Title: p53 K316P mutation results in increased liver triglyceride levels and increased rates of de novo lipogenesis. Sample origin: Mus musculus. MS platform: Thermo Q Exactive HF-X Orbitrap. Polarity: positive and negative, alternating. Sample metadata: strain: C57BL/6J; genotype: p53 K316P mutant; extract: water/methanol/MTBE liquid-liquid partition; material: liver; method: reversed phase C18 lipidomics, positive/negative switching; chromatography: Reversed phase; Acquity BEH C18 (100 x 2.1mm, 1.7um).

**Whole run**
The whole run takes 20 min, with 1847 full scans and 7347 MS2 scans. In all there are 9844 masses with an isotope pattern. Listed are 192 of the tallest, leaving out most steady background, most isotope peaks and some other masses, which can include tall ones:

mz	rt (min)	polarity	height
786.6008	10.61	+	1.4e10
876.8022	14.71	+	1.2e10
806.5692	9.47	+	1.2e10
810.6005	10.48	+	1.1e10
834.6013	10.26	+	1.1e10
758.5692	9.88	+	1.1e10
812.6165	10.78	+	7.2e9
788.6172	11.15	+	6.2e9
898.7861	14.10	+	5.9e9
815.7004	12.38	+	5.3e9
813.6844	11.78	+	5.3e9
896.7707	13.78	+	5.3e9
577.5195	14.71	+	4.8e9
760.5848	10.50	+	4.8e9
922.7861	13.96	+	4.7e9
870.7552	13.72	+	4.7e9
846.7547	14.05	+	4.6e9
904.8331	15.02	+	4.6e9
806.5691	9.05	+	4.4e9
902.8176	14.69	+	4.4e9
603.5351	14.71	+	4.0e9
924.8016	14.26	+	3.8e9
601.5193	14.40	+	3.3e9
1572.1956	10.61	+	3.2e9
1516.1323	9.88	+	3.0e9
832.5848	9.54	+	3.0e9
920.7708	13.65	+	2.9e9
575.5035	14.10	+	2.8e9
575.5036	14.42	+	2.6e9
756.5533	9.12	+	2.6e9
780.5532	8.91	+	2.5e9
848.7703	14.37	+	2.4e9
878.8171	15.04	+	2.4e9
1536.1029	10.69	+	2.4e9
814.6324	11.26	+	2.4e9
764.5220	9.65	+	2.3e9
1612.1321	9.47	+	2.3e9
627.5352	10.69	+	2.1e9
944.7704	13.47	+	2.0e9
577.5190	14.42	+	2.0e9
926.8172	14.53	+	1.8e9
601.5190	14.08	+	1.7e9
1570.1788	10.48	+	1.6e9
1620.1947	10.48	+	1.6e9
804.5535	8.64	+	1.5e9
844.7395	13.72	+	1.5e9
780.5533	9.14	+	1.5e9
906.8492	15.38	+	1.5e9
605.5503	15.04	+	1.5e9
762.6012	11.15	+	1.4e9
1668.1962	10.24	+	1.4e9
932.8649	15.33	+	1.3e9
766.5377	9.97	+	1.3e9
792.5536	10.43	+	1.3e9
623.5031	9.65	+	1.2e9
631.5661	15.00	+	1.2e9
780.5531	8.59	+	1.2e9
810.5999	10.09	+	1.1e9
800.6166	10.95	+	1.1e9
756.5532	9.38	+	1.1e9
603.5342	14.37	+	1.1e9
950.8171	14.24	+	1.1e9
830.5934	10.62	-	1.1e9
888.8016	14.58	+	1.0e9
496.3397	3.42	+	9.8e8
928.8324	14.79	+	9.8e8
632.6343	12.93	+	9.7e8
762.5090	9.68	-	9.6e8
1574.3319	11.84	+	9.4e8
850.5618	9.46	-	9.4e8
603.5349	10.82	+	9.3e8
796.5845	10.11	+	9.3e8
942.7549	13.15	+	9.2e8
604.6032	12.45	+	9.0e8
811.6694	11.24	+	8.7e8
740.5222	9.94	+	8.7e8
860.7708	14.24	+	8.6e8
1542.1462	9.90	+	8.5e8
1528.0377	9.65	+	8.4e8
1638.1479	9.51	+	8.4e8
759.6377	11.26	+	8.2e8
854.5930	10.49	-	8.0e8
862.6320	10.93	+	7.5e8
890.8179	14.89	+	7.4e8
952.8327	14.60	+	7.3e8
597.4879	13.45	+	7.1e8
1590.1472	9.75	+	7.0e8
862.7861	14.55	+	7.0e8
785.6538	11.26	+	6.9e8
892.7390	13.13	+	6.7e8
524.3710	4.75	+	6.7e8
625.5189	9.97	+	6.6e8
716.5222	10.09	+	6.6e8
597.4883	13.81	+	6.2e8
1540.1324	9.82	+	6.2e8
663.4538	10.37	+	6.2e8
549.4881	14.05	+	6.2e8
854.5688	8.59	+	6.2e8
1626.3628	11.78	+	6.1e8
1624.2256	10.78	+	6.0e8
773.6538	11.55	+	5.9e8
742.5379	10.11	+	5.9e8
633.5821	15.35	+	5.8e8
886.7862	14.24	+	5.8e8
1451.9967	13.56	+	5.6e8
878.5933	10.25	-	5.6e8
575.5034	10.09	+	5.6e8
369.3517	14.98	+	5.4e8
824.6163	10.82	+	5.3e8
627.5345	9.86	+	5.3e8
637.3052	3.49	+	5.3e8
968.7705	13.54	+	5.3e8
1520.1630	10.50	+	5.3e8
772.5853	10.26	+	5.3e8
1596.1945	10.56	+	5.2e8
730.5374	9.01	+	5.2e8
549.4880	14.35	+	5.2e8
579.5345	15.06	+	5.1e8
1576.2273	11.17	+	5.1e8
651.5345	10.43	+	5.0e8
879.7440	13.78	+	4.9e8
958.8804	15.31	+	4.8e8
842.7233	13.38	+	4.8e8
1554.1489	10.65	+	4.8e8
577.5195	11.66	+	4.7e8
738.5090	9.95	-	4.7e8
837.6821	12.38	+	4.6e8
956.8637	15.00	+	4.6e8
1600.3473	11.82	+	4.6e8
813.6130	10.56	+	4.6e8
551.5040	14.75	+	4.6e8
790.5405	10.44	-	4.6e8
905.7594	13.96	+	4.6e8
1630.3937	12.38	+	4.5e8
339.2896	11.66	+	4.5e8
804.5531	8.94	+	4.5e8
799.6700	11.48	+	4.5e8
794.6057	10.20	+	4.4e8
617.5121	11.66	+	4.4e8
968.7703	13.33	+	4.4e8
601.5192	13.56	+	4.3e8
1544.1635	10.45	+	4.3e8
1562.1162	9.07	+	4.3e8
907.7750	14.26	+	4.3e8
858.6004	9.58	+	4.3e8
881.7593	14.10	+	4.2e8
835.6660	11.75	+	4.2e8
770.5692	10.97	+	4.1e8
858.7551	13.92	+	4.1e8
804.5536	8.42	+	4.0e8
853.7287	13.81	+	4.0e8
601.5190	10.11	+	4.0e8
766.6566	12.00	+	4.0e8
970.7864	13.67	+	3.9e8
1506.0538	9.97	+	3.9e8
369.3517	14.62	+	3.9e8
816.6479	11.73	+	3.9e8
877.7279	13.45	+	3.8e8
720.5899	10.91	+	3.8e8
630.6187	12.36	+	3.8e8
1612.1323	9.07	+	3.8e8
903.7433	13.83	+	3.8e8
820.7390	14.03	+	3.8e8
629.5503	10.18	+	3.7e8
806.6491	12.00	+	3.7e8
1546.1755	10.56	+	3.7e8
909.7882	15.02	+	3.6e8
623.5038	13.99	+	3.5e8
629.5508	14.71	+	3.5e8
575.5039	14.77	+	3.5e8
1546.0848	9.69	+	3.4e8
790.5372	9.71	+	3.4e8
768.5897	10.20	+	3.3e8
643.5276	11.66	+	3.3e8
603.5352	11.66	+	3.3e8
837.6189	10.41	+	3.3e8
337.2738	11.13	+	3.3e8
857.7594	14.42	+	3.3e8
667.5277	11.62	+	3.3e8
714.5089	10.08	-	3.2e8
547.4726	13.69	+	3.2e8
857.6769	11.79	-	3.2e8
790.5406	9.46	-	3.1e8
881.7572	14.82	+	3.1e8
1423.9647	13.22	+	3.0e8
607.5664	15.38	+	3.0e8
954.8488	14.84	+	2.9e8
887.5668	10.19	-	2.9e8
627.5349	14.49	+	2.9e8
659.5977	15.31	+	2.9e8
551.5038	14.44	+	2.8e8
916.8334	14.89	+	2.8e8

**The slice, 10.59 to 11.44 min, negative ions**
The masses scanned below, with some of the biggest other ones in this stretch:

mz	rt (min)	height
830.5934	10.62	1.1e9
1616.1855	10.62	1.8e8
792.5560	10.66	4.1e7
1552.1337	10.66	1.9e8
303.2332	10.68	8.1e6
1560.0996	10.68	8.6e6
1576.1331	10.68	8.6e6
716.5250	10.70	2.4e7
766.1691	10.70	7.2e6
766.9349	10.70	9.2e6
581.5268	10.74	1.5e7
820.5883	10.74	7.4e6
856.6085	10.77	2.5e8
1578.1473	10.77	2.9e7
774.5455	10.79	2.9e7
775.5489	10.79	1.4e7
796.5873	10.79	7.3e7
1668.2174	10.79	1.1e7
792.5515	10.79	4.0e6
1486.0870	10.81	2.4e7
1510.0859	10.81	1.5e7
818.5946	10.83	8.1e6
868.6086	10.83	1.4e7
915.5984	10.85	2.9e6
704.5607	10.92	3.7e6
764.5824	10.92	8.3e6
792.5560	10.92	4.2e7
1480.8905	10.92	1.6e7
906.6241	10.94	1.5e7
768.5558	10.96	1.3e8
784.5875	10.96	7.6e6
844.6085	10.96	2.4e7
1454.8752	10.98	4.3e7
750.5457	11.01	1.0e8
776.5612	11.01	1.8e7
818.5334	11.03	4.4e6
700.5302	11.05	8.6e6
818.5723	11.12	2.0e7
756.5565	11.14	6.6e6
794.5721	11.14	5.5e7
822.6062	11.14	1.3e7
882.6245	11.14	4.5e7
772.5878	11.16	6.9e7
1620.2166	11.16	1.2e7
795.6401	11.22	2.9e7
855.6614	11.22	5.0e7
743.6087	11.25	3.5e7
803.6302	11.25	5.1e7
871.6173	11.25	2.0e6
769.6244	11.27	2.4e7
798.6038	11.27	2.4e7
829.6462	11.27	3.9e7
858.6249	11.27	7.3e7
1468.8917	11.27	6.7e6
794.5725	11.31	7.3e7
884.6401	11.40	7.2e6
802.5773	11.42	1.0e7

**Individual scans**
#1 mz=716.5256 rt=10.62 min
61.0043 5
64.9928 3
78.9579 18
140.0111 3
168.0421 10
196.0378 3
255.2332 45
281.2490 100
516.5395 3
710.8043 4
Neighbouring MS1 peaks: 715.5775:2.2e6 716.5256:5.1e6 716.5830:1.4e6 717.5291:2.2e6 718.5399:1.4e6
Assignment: [M-H]- of PE 16:0_18:1, C39H76NO8P (rule-based lipid annotation).
Fragment ions:
255.2332: C16H31O2-
281.2490: C18H33O2-

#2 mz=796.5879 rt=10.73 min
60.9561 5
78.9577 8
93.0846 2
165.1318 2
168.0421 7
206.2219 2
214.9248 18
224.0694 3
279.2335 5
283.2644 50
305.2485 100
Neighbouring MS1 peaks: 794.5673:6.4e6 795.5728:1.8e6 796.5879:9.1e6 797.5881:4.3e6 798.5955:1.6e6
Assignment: C45H83NO8P-; most likely C45H84NO8P as [M-H]-. No structure assigned. Estimated probability 0.97.
Fragment ions:
279.2335: C18H31O2-
283.2644: C18H35O2-
305.2485: C20H33O2-
Structure candidates for C45H84NO8P [M-H]-, most likely first:
CCCCCCCCC=CCC=CCC=CCCCC(=O)OC(COC(=O)CCCCCCCCCCCCCCCCC)COP(=O)(O)OCCN(C)C: 22%
CCCCCCCCC=CCC=CCC=CCCCC(=O)OCC(COP(=O)(O)OCCN(C)C)OC(=O)CCCCCCCCCCCCCCCCC: 6%
not listed: 72%

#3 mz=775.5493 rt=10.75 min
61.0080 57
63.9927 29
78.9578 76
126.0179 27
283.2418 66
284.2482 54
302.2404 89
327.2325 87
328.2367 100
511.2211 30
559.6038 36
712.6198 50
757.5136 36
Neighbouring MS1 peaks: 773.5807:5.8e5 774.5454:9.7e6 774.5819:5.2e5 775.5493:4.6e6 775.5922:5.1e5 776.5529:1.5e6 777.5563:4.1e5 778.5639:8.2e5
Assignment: The ion is C45H77NO7P-. What was isolated is the M+1 isotope of that ion.

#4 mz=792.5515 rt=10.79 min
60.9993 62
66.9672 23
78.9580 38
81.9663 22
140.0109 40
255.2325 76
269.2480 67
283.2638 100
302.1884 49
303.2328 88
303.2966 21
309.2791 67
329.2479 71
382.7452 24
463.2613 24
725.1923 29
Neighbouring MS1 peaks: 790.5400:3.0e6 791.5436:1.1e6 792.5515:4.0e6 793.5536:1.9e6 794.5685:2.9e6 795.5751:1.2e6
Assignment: Lipid: PE 40:5 (C45H80NO8P, [M-H]-).
Fragment ions:
303.2328: C20H31O2-

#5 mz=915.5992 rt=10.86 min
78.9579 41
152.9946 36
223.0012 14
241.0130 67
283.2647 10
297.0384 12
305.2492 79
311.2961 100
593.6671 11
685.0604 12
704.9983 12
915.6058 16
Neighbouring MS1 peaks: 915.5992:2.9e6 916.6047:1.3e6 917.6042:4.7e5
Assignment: PI 20:0_20:3, C49H89O13P, [M-H]-; phosphatidylinositol by its class-specific fragments.
Fragment ions:
223.0012: C6H8O7P-
241.0130: C6H10O8P-
283.2647: C18H35O2-
297.0384: C9H14O9P-
305.2492: C20H33O2-
311.2961: C20H39O2-
915.6058: precursor

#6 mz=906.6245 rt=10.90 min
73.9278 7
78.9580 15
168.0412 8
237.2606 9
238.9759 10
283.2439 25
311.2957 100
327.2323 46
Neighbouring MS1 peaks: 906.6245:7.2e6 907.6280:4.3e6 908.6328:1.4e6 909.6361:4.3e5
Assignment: C51H89NO10P-; most likely C50H88NO8P as [M+HCOO]-. No structure assigned. Estimated probability 0.99.
Fragment ions:
237.2606: C17H33-
283.2439: C21H31-
311.2957: C20H39O2-
327.2323: C15H36O5P-

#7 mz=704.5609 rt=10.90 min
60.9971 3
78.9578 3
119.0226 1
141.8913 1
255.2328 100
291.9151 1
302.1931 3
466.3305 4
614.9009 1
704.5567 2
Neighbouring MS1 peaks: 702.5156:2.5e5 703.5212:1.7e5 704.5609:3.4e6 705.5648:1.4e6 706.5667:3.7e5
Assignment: The ion is C39H79NO7P-. Estimated probability 0.98.
Fragment ions:
255.2328: C16H31O2-
466.3305: C23H49NO6P-
704.5567: precursor

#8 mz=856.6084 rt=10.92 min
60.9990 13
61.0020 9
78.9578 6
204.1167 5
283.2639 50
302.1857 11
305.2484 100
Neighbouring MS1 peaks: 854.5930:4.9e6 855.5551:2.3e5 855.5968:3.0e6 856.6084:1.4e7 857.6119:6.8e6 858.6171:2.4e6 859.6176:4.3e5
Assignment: C47H87NO10P-; most likely C46H86NO8P as [M+HCOO]-. No structure assigned. Estimated probability 0.95. Likely class: Glycerophospholipids.
Fragment ions:
305.2484: C20H33O2-

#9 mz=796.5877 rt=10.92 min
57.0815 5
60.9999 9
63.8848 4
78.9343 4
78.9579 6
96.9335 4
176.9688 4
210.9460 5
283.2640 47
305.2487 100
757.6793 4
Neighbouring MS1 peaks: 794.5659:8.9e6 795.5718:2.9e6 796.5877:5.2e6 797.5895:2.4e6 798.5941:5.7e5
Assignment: C45H83NO8P-; most likely C45H84NO8P as [M-H]-. No structure assigned. Estimated probability 0.96.
Fragment ions:
305.2487: C20H33O2-
Structure candidates for C45H84NO8P [M-H]-, most likely first:
CCCCCCCCC=CCC=CCC=CCCCC(=O)OC(COC(=O)CCCCCCCCCCCCCCCCC)COP(=O)(O)OCCN(C)C: 22%
CCCCCCCCC=CCC=CCC=CCCCC(=O)OCC(COP(=O)(O)OCCN(C)C)OC(=O)CCCCCCCCCCCCCCCCC: 6%
not listed: 72%

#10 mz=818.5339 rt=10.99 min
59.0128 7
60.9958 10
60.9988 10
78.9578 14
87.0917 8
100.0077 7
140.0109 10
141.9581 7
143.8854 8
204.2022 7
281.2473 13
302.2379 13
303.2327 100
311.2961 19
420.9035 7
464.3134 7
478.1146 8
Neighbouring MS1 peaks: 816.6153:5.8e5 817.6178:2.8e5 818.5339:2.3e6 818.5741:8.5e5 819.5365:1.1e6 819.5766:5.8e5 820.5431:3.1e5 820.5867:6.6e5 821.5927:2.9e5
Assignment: [M-H+HCOONa]- of PE O-38:5, C43H78NO7P. This ion alone may not settle the call. Estimated probability 0.91.
Fragment ions:
281.2473: C16H34NaO2-
303.2327: C18H32NaO2-
311.2961: C20H39O2-
464.3134: C21H48NNaO6P-

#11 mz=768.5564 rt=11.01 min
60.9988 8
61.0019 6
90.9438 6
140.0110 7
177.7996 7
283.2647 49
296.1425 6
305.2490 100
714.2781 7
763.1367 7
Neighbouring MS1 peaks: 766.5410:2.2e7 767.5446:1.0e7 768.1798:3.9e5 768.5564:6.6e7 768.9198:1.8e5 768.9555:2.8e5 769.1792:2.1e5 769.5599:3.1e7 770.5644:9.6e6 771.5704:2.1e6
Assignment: PE 18:0_20:3, C43H80NO8P, [M-H]-; phosphatidylethanolamine by its class-specific fragments.
Fragment ions:
283.2647: C18H35O2-
296.1425: C15H23NO3P-
305.2490: C20H33O2-

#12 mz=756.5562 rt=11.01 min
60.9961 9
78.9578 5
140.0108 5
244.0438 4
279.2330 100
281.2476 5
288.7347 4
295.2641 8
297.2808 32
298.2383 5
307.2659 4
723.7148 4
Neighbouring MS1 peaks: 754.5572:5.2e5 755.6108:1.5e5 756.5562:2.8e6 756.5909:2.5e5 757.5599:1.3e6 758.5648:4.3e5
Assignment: C42H79NO8P-; most likely C42H80NO8P as [M-H]-. No structure assigned. Estimated probability 0.97.
Fragment ions:
279.2330: C18H31O2-
295.2641: C19H35O2-
297.2808: C19H37O2-

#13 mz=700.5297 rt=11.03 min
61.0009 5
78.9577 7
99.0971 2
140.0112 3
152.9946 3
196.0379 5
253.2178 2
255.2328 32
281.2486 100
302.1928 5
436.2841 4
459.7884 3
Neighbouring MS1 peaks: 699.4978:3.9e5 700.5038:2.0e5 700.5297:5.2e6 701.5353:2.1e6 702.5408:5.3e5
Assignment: C39H75NO7P-; most likely C39H76NO7P as [M-H]-. No structure assigned. Estimated probability 0.99. Likely class: Glycerophospholipids.
Fragment ions:
196.0379: C5H11NO5P-
255.2328: C16H31O2-
281.2486: C18H33O2-
302.1928: C22H24N-

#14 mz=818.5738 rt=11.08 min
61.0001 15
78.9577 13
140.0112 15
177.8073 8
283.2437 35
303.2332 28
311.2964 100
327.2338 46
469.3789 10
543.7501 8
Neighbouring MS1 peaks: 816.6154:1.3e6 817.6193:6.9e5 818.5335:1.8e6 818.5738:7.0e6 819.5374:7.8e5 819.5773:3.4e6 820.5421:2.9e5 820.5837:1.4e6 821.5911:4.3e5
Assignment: PE 20:0_22:6, C47H82NO8P, [M-H]-; phosphatidylethanolamine by its class-specific fragments.
Fragment ions:
140.0112: C6H4O4-•
283.2437: C21H31-
303.2332: C20H31O2-
311.2964: C20H39O2-
327.2338: C22H31O2-

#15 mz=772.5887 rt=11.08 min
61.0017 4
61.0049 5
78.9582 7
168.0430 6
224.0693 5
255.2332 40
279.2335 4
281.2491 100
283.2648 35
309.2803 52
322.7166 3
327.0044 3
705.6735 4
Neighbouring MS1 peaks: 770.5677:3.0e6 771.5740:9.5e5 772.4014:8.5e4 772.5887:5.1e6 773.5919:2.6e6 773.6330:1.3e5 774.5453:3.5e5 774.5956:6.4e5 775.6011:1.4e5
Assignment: C43H83NO8P-; most likely C43H84NO8P as [M-H]-. No structure assigned. Estimated probability 0.95. Likely class: Glycerophospholipids.
Fragment ions:
168.0430: C4H11NO4P-
224.0693: C7H15NO5P-
255.2332: C16H31O2-
281.2491: C18H33O2-
283.2648: C18H35O2-
309.2803: C20H37O2-

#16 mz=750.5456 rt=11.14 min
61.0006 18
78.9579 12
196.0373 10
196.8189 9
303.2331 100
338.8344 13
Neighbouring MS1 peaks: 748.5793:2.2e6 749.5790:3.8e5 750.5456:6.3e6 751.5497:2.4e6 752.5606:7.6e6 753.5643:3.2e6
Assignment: Elutes with scan 10, and together they fit one molecule, C43H78NO7P, as [M-H+HCOONa]- there and [M-H]- here. Probably PE O-38:5, C43H78NO7P, as [M-H]-. This scan alone may not settle the call. Estimated probability 0.85.
Fragment ions:
303.2331: C20H31O2-

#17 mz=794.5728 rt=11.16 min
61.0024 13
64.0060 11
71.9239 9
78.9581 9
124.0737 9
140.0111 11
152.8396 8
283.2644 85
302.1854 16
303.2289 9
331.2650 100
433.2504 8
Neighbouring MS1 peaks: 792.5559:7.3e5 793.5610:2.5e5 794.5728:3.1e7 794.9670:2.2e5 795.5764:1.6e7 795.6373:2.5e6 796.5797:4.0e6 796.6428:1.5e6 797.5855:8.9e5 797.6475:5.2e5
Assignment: Appears at about the same time as scan 15, and the two masses fit one molecule, C43H84NO8P, as [M-H]- there and [M+Na-2H]- here. From this scan alone: [M-H]- of PE 18:0_22:4, C45H82NO8P (rule-based lipid annotation).
Fragment ions:
140.0111: C6H4O4-•
283.2644: C18H35O2-
331.2650: C22H35O2-

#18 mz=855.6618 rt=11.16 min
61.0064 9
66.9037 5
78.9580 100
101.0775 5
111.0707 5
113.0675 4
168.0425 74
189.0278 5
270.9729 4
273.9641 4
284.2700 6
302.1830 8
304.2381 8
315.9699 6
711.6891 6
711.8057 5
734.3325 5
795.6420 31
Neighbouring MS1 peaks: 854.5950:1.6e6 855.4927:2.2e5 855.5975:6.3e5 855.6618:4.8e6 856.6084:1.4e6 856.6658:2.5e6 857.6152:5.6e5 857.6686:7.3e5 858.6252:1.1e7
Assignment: sphingomyelin; SM 42:3;O2; C47H91N2O6P; [M+HCOO]-. Only the total of carbons and double bonds is known.
Fragment ions:
168.0425: C8H8O4-•
711.6891: C45H91O5-
795.6420: C46H88N2O6P-

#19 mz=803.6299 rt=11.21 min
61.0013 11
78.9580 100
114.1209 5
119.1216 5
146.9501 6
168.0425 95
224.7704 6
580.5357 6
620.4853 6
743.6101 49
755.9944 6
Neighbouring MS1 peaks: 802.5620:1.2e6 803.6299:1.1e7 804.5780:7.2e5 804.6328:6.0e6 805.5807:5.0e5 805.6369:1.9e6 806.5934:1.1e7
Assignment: [M+HCOO]- of SM 38:1;O2, C43H87N2O6P (rule-based lipid annotation).
Fragment ions:
146.9501: C3O5P-
168.0425: C8H8O4-•
580.5357: C36H70NO4-
743.6101: C42H84N2O6P-

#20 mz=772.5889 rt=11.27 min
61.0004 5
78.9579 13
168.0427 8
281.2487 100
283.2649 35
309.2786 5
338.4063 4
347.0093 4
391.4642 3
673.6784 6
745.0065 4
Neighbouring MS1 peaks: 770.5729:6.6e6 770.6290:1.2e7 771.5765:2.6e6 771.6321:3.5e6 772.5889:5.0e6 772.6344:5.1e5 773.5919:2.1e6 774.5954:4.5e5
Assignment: C43H83NO8P-; most likely C43H84NO8P as [M-H]-. No structure assigned. Estimated probability 0.97.
Fragment ions:
281.2487: C18H33O2-
283.2649: C18H35O2-
Structure candidates for C43H84NO8P [M-H]-, most likely first:
PE-NMe2(18:1(11Z)/18:0), CCCCCCC=CCCCCCCCCCC(=O)OCC(COP(=O)(O)OCCN(C)C)OC(=O)CCCCCCCCCCCCCCCCC: 7%
CCCCCCCCC=CCCCCCCCC(=O)OC(COC(=O)CCCCCCCCCCCCCCCCC)COP(=O)([O-])OC[N+](C)(C)C: 4%
not listed: 89%

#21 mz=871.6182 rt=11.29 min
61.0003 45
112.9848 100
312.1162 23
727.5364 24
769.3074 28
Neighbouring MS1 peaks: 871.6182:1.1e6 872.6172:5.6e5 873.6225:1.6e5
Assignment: Appears at about the same time as scan 19, and together they fit one molecule, C43H87N2O6P, as [M+HCOO]- there and [M+HCOO+HCOONa]- here. The ion is then C45H89N2NaO10P-.

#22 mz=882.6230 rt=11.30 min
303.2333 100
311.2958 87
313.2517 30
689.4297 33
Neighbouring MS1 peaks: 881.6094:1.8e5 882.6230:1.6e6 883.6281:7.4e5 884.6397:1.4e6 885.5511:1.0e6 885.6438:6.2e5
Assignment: [M+HCOO]- of PC 40:4, C48H88NO8P. Estimated probability 0.93.
Fragment ions:
303.2333: C20H31O2-
311.2958: C20H39O2-
689.4297: C35H64NO10P-•

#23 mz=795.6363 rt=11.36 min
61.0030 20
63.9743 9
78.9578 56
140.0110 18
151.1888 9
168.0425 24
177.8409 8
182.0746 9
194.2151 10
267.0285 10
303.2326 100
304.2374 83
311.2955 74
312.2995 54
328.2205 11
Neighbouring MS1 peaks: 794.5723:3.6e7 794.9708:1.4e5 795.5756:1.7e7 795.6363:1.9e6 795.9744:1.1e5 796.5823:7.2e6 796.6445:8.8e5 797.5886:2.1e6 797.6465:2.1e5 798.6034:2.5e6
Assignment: Elutes with scan 18, which has this ion among its fragments, so it may be a piece broken off in the ion source. Going by this scan only: Tentative composition C46H88N2O6P-. This scan alone may not settle the call. The spectrum may be mixed.

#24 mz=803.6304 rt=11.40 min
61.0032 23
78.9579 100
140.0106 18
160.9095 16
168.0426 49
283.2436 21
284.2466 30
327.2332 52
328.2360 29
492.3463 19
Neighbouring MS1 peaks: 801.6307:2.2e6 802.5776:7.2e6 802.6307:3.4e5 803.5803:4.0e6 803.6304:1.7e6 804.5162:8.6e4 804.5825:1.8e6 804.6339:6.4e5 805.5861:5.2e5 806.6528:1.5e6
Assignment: The ion is C44H88N2O8P-. The spectrum may be mixed.

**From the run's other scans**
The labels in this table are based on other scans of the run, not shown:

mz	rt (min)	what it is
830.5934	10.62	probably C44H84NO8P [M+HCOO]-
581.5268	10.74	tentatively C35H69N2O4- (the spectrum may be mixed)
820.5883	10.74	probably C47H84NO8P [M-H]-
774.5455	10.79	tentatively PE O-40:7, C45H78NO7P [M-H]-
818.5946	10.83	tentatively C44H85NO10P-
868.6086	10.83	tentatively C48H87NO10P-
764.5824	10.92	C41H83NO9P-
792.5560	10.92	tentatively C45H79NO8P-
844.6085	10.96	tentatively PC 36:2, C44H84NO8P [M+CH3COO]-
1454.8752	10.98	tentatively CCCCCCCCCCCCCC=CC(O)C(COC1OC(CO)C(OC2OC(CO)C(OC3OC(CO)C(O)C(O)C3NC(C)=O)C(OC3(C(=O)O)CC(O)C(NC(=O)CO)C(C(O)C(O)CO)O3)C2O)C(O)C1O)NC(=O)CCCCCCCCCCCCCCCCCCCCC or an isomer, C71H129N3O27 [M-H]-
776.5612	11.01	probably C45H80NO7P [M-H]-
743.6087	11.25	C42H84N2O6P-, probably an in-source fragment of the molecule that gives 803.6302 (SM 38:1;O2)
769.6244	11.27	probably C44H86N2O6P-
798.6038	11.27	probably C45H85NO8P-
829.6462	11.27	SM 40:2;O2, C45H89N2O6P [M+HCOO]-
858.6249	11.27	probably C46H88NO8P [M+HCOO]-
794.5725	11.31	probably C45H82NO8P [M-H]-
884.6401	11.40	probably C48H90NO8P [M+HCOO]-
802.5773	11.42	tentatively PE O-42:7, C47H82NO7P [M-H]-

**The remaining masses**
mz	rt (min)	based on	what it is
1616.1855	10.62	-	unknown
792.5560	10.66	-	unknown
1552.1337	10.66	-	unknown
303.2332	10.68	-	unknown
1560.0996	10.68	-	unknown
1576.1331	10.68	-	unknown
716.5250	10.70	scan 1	PE 16:0_18:1, C39H76NO8P [M-H]-
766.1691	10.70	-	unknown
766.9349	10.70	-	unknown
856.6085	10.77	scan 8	probably C46H86NO8P [M+HCOO]-
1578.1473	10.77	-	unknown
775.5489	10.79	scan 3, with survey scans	probably an isotope peak of 774.5455
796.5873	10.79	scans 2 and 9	probably C45H84NO8P [M-H]-
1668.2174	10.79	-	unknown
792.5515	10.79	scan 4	PE 40:5, C45H80NO8P [M-H]-
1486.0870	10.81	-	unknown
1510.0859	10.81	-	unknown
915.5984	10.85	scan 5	PI 20:0_20:3, C49H89O13P [M-H]-
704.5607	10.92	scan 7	C39H79NO7P-
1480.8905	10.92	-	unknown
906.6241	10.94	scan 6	probably C50H88NO8P [M+HCOO]-
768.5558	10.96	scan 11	PE 18:0_20:3, C43H80NO8P [M-H]-
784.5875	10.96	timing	probably [M-H]- of the molecule that gives 844.6085 (tentatively PC 36:2)
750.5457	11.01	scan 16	likely PE O-38:5, C43H78NO7P [M-H]-
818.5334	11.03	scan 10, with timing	probably [M-H+HCOONa]- of the molecule that gives 750.5457 (likely PE O-38:5)
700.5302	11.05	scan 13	probably C39H76NO7P [M-H]-
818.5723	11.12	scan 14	PE 20:0_22:6, C47H82NO8P [M-H]-
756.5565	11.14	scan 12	probably C42H80NO8P [M-H]-
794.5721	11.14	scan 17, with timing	PE 18:0_22:4, C45H82NO8P [M-H]-, though it may just be [M+Na-2H]- of the molecule that gives 772.5878 (C43H84NO8P)
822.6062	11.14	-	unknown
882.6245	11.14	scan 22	PC 40:4, C48H88NO8P [M+HCOO]-
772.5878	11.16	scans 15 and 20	probably C43H84NO8P [M-H]-
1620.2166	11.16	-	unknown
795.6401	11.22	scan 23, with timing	C46H88N2O6P-, probably an in-source fragment of the molecule that gives 855.6614 (SM 42:3;O2)
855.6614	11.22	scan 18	SM 42:3;O2, C47H91N2O6P [M+HCOO]-
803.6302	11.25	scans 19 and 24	SM 38:1;O2, C43H87N2O6P [M+HCOO]-
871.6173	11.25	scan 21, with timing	probably [M+HCOO+HCOONa]- of the molecule that gives 803.6302 (SM 38:1;O2)
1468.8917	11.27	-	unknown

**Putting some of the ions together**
- At 10.96 min, 2 masses probably come from one molecule, tentatively PC 36:2 (C44H84NO8P): 844.6085 [M+CH3COO]- and 784.5875 [M-H]-.
- At 11.01 min, 2 masses probably come from one molecule, likely PE O-38:5 (C43H78NO7P): 750.5457 [M-H]- and 818.5334 [M-H+HCOONa]-.
- At 11.22 min, 2 masses probably come from one molecule, SM 42:3;O2 (C47H91N2O6P): 855.6614 [M+HCOO]- and 795.6401 fragment.
- At 11.25 min, 3 masses probably come from one molecule, SM 38:1;O2 (C43H87N2O6P): 803.6302 [M+HCOO]-, 871.6173 [M+HCOO+HCOONa]- and 743.6087 fragment.